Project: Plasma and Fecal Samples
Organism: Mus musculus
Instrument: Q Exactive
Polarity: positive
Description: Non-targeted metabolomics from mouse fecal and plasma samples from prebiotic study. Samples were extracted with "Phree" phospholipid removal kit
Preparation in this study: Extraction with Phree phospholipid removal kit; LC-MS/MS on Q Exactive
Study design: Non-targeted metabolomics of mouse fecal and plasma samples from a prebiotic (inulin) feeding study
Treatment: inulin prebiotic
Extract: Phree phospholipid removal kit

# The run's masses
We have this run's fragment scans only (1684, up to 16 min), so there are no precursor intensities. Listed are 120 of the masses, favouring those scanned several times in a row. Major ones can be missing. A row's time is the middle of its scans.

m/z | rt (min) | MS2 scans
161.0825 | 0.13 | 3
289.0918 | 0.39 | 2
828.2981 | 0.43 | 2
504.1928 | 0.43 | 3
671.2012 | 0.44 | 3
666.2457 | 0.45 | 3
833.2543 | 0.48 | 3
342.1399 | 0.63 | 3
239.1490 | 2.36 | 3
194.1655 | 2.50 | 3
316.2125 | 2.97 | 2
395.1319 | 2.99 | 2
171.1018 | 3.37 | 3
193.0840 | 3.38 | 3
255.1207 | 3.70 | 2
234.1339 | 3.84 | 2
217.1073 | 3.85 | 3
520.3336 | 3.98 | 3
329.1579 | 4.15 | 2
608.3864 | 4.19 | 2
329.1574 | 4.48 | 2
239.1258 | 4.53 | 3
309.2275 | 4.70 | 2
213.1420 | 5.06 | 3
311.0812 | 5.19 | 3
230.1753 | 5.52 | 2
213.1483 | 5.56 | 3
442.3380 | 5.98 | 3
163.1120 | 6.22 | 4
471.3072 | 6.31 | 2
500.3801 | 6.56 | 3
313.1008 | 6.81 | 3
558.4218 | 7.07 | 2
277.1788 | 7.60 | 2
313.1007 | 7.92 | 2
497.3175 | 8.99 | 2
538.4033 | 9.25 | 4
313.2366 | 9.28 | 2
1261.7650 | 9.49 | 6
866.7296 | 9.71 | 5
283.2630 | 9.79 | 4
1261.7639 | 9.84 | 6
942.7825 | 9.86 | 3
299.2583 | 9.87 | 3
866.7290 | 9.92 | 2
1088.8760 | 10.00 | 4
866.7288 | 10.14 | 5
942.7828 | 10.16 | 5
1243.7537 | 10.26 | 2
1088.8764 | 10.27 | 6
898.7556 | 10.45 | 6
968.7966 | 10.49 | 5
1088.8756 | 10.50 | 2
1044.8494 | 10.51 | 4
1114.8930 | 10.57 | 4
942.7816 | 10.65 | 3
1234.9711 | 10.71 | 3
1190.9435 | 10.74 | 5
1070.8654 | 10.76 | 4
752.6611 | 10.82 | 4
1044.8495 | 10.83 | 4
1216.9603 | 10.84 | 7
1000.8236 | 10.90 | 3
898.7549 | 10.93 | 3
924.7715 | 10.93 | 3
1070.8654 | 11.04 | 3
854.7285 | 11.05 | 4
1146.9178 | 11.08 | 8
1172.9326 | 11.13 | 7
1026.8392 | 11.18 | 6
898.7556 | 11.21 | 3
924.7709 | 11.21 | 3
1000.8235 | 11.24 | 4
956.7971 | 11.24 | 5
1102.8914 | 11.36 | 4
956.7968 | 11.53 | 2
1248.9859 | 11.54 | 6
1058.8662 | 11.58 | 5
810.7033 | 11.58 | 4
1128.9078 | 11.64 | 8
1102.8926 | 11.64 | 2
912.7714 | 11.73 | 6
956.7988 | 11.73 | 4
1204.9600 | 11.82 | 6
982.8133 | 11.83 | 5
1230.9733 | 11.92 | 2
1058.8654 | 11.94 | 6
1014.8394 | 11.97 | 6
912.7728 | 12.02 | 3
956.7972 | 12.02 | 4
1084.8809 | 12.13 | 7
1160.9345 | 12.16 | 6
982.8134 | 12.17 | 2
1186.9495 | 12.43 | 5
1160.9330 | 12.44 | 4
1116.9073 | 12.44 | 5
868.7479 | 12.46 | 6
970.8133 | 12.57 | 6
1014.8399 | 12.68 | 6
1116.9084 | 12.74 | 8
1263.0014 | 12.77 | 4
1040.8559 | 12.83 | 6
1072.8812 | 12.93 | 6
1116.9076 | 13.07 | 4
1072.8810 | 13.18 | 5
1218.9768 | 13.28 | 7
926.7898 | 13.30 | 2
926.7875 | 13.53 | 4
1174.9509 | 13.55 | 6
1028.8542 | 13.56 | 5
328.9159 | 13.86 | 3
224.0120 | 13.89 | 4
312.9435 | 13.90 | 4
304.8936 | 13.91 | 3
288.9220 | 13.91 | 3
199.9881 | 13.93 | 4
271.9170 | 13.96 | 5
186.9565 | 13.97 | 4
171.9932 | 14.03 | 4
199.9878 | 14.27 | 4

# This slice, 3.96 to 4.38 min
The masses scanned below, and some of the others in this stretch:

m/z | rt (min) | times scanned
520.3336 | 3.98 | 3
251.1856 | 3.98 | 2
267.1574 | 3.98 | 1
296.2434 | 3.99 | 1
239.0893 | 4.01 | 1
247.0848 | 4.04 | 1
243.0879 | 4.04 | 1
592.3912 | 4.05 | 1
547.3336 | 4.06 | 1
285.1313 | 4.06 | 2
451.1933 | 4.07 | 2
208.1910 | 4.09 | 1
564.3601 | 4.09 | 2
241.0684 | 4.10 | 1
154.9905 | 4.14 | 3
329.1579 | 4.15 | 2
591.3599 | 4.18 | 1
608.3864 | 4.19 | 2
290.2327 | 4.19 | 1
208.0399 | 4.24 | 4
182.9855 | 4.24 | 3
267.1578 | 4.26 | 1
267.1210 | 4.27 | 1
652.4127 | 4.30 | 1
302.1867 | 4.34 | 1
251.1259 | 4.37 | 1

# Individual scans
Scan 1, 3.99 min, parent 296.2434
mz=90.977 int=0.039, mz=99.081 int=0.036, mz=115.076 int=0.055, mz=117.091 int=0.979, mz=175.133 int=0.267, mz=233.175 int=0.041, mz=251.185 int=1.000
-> [M+NH4]+ of C14H30O5; best candidate, uncertain: CCOCC(C)OCC(C)OCC(C)OCC(C)O. Confidence 0.62. Likely class: Organooxygen compounds.
Candidates for C14H30O5 [M+NH4]+, with the chance of each: 62% CCOCC(C)OCC(C)OCC(C)OCC(C)O | 6% 2-[2-[2-(2-ethoxypropoxy)propoxy]propoxy]propan-1-ol, CCOC(C)COC(C)COC(C)COC(C)CO | 32% not listed
Assigned peaks: 115.076 = C6H11O2+ | 117.091 = C6H13O2+ | 233.175 = C12H25O4+ | 251.185 = C12H27O5+ loss of C2H7N

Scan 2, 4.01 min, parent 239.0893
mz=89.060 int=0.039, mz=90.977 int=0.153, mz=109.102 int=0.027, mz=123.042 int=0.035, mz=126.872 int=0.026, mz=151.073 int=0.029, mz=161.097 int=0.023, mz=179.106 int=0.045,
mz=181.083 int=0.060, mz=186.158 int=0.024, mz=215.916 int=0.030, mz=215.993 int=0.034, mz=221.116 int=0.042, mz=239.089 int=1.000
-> Composition C10H16NaO5+; not identified further. Another ion of the same compound would help confirm this.

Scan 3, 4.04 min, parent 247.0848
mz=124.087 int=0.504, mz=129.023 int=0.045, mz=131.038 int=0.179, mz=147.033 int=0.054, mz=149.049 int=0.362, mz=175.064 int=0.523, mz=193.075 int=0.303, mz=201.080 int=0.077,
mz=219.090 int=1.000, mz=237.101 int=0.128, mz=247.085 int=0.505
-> Reads as calcium adduct ion (CaC9H19O5+). Confidence 0.63.

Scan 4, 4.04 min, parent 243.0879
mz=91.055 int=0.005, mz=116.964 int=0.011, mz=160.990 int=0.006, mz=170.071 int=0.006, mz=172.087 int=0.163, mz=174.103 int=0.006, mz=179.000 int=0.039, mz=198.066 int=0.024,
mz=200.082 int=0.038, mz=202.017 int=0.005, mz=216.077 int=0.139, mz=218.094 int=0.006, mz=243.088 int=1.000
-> Likely lumichrome, Cc1cc2nc3[nH]c(=O)[nH]c(=O)c3nc2cc1C (C12H10N4O2, [M+H]+). Confidence 0.76. Likely class: Pteridines and derivatives.
Candidates for C12H10N4O2 [M+H]+, with the chance of each: 76% lumichrome, Cc1cc2nc3[nH]c(=O)[nH]c(=O)c3nc2cc1C | 24% not listed
Assigned peaks: 172.087 = C10H10N3+ loss of C2HNO2 | 198.066 = C11H8N3O+ loss of CH3NO | 200.082 = C11H10N3O+ loss of HNCO | 216.077 = C11H10N3O2+ loss of HCN | 243.088 = C12H11N4O2+ precursor

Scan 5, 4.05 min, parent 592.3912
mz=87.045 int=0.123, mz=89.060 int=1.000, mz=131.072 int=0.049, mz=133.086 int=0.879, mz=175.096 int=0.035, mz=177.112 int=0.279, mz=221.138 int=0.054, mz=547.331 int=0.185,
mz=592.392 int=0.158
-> C26H58NO13+; most likely C26H54O13 as [M+NH4]+. No structure assigned. Confidence 0.77. Likely class: Organooxygen compounds.
Candidates for C26H54O13 [M+NH4]+, with the chance of each: 43% CCOCCOCCOCCOCCOCCOCCOCCOCCOCCOCCOCCOCCO | 5% OCCOCCOCCOCCOCCOCCCCOCCOCCOCCOCCOCCOCCO | 52% not listed
Assigned peaks: 87.045 = C4H7O2+ | 89.060 = C4H9O2+ | 131.072 = C6H11O3+ | 133.086 = C6H13O3+ | 177.112 = C8H17O4+ | 221.138 = C10H21O5+ | 592.392 = C26H58NO13+ precursor

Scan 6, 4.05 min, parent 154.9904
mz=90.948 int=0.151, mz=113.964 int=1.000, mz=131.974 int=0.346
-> Reads as inorganic or metal-containing ion. Confidence 0.80.

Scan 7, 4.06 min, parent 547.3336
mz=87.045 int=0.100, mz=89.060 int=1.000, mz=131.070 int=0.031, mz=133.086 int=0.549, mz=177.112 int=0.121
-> Likely dodecaethylene glycol, OCCOCCOCCOCCOCCOCCOCCOCCOCCOCCOCCOCCO (C24H50O13, [M+H]+). Confidence 0.84.
Candidates for C24H50O13 [M+H]+, with the chance of each: 84% dodecaethylene glycol, OCCOCCOCCOCCOCCOCCOCCOCCOCCOCCOCCOCCO | 16% not listed
Assigned peaks: 87.045 = C4H7O2+ | 89.060 = C4H9O2+ | 133.086 = C6H13O3+ | 177.112 = C8H17O4+

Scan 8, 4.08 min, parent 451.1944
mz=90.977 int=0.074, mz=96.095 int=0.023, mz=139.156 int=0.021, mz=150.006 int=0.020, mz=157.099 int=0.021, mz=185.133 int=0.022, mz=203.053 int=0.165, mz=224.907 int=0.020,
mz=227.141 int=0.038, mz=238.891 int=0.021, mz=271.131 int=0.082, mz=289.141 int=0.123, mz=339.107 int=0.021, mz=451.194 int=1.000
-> Neutral losses: C6H10O5 to 289.141, C6H12O6 to 271.131. Ranked ion formulas (unconfirmed): C21H32NaO9+ 0.48. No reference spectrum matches.

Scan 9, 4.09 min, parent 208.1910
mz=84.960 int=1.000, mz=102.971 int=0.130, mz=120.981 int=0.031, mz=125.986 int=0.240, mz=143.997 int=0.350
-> Tentative composition C10H26NO3+. The call may need more than this one scan. Much of the strong signal is not assigned to this ion.

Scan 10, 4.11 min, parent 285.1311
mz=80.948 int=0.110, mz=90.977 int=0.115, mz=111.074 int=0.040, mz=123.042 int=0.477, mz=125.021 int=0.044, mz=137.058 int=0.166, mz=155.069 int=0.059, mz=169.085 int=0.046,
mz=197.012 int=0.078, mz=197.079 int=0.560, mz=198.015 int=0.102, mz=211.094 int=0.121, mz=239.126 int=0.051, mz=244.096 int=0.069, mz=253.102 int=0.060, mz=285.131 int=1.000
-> Tentative composition C12H22NaO6+. Confidence 0.83.
Assigned peaks: 123.042 = C5H8NaO2+ | 125.021 = C4H6NaO3+ | 137.058 = C6H10NaO2+ | 155.069 = C6H12NaO3+ | 169.085 = C7H14NaO3+ | 197.079 = C8H14NaO4+ loss of C4H8O2 | 211.094 = C9H16NaO4+ loss of C3H6O2 | 239.126 = C11H20NaO4+ loss of CH2O2 | 285.131 = C12H22NaO6+ precursor

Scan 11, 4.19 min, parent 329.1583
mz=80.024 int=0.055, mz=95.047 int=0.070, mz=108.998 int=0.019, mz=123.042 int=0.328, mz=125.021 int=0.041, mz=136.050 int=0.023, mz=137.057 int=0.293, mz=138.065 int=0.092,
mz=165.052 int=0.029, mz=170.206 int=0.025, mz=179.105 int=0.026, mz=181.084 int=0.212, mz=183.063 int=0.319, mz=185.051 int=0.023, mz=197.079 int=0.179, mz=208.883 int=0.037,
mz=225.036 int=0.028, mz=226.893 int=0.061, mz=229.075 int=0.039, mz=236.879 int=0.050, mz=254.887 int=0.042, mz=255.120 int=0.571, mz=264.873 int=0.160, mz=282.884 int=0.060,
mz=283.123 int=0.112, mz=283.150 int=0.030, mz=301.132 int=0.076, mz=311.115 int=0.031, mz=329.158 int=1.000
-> C14H26NaO7+; most likely C14H26O7 as [M+Na]+. No structure assigned. Confidence 0.79.
Assigned peaks: 95.047 = C4H8NaO+ | 123.042 = C5H8NaO2+ | 125.021 = C4H6NaO3+ | 137.057 = C6H10NaO2+ | 165.052 = C7H10NaO3+ | 179.105 = C9H16NaO2+ | 181.084 = C8H14NaO3+ | 183.063 = C7H12NaO4+ | 197.079 = C8H14NaO4+ | 255.120 = C11H20NaO5+ loss of C3H6O2 | 329.158 = C14H26NaO7+ precursor

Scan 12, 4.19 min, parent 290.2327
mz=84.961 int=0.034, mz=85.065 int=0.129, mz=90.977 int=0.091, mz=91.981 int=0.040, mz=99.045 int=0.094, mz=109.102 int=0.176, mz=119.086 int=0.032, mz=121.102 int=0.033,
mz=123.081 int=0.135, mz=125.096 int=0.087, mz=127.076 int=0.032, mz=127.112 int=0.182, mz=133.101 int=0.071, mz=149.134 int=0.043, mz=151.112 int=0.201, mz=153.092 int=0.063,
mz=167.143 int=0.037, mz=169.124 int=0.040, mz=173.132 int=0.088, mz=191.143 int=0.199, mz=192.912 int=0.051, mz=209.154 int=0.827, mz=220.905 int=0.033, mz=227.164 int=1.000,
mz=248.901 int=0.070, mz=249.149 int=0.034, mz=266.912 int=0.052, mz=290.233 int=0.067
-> Tentative composition C15H32NO4+. Confidence 0.85.
Assigned peaks: 85.065 = C5H9O+ | 99.045 = C5H7O2+ | 109.102 = C8H13+ | 123.081 = C8H11O+ | 125.096 = C8H13O+ | 127.112 = C8H15O+ | 133.101 = C10H13+ | 149.134 = C11H17+ | 151.112 = C10H15O+ | 153.092 = C9H13O2+ | 173.132 = C13H17+ | 191.143 = C13H19O+ | 209.154 = C13H21O2+ | 227.164 = C13H23O3+ | 290.233 = C15H32NO4+ precursor

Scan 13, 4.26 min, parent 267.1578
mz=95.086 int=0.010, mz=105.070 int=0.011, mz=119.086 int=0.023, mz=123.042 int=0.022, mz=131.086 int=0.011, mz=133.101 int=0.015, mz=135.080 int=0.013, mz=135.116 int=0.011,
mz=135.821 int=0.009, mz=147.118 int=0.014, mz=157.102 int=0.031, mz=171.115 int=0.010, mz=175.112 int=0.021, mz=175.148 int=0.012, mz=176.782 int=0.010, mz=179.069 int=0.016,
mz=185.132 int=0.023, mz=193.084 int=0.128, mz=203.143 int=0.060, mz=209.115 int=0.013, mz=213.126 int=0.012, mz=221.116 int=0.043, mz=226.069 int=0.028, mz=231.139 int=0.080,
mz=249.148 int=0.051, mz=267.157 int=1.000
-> Tentative composition C13H24NaO4+. Another ion of the same compound would help confirm this. Confidence 0.67.
Assigned peaks: 95.086 = C7H11+ | 105.070 = C8H9+ | 119.086 = C9H11+ | 123.042 = C5H8NaO2+ | 131.086 = C10H11+ | 133.101 = C10H13+ | 135.080 = C9H11O+ | 135.116 = C10H15+ | 147.118 = C11H15+ | 157.102 = C12H13+ | 175.112 = C12H15O+ | 175.148 = C13H19+ | 179.069 = C8H12NaO3+ loss of C5H12O | 193.084 = C9H14NaO3+ loss of C4H10O | 209.115 = C10H18NaO3+ loss of C3H6O | 221.116 = C11H18NaO3+ loss of C2H6O | 267.157 = C13H24NaO4+ precursor

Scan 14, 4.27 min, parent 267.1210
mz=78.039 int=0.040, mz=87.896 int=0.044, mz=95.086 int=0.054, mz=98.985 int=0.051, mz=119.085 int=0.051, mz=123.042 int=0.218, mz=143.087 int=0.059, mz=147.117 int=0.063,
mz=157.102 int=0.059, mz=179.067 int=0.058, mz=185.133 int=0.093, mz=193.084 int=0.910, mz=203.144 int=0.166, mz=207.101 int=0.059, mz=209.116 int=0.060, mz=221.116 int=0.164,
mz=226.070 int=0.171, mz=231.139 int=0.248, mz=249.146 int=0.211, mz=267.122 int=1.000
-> Tentative composition C12H20NaO5+. Another ion of the same compound would help confirm this. Confidence 0.79.
Assigned peaks: 95.086 = C7H11+ | 119.085 = C9H11+ | 123.042 = C5H8NaO2+ | 147.117 = C11H15+ | 179.067 = C8H12NaO3+ loss of C4H8O2 | 193.084 = C9H14NaO3+ loss of C3H6O2 | 207.101 = C12H15O3+ | 209.116 = C10H18NaO3+ loss of C2H2O2 | 221.116 = C11H18NaO3+ loss of CH2O2 | 267.122 = C12H20NaO5+ precursor

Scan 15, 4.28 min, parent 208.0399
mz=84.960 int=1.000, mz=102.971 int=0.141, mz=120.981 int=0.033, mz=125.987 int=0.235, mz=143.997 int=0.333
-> Reads as calcium adduct ion (CaC7H10N3O2+). Confidence 0.80.

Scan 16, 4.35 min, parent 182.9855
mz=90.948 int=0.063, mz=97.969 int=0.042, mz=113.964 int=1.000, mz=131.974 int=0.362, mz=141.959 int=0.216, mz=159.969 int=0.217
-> Reads as inorganic or metal-containing ion. Confidence 0.80.

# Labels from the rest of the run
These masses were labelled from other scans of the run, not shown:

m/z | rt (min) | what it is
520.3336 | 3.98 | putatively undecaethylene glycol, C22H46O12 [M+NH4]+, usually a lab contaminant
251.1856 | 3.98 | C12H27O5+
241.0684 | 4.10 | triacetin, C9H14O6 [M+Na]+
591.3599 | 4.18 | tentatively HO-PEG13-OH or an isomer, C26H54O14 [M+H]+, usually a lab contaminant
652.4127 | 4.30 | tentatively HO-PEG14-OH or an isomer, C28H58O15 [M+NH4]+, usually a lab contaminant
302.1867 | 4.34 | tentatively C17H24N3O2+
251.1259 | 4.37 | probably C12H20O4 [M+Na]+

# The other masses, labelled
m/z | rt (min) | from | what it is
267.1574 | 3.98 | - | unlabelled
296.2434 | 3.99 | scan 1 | tentatively CCOCC(C)OCC(C)OCC(C)OCC(C)O, C14H30O5 [M+NH4]+, usually a lab contaminant
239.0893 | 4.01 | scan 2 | probably C10H16NaO5+
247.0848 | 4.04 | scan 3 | probably a calcium adduct ion
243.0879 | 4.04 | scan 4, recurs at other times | likely lumichrome, C12H10N4O2 [M+H]+ (perhaps background, or a peak's tail)
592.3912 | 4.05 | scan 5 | probably C26H54O13 [M+NH4]+, in a PEG-type series, so probably a contaminant
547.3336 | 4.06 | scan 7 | likely dodecaethylene glycol, C24H50O13 [M+H]+, usually a lab contaminant
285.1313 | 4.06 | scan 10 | tentatively C12H22NaO6+
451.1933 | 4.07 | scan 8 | unlabelled
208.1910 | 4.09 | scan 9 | tentatively C10H26NO3+ (the spectrum may be mixed)
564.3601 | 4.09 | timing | probably [M+NH4]+ of the molecule that gives 547.3336 (likely dodecaethylene glycol), usually a lab contaminant
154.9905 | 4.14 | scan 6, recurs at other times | probably an inorganic or metal-containing ion (perhaps background, or a peak's tail)
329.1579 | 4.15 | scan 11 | probably C14H26O7 [M+Na]+
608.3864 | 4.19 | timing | probably [M+NH4]+ of the molecule that gives 591.3599 (tentatively HO-PEG13-OH or an isomer), usually a lab contaminant
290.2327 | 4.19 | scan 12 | tentatively C15H32NO4+
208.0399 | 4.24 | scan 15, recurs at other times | probably a calcium adduct ion (perhaps background, or a peak's tail)
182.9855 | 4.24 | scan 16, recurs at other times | probably an inorganic or metal-containing ion (perhaps background, or a peak's tail)
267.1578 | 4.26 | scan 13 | tentatively C13H24NaO4+
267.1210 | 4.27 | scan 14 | tentatively C12H20NaO5+

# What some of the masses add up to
- At 4.06 min, 2 masses probably come from one molecule, likely dodecaethylene glycol (C24H50O13), usually a lab contaminant: 547.3336 [M+H]+ and 564.3601 [M+NH4]+.
- At 4.18 min, 2 masses probably come from one molecule, tentatively HO-PEG13-OH or an isomer (C26H54O14), usually a lab contaminant: 591.3599 [M+H]+ and 608.3864 [M+NH4]+.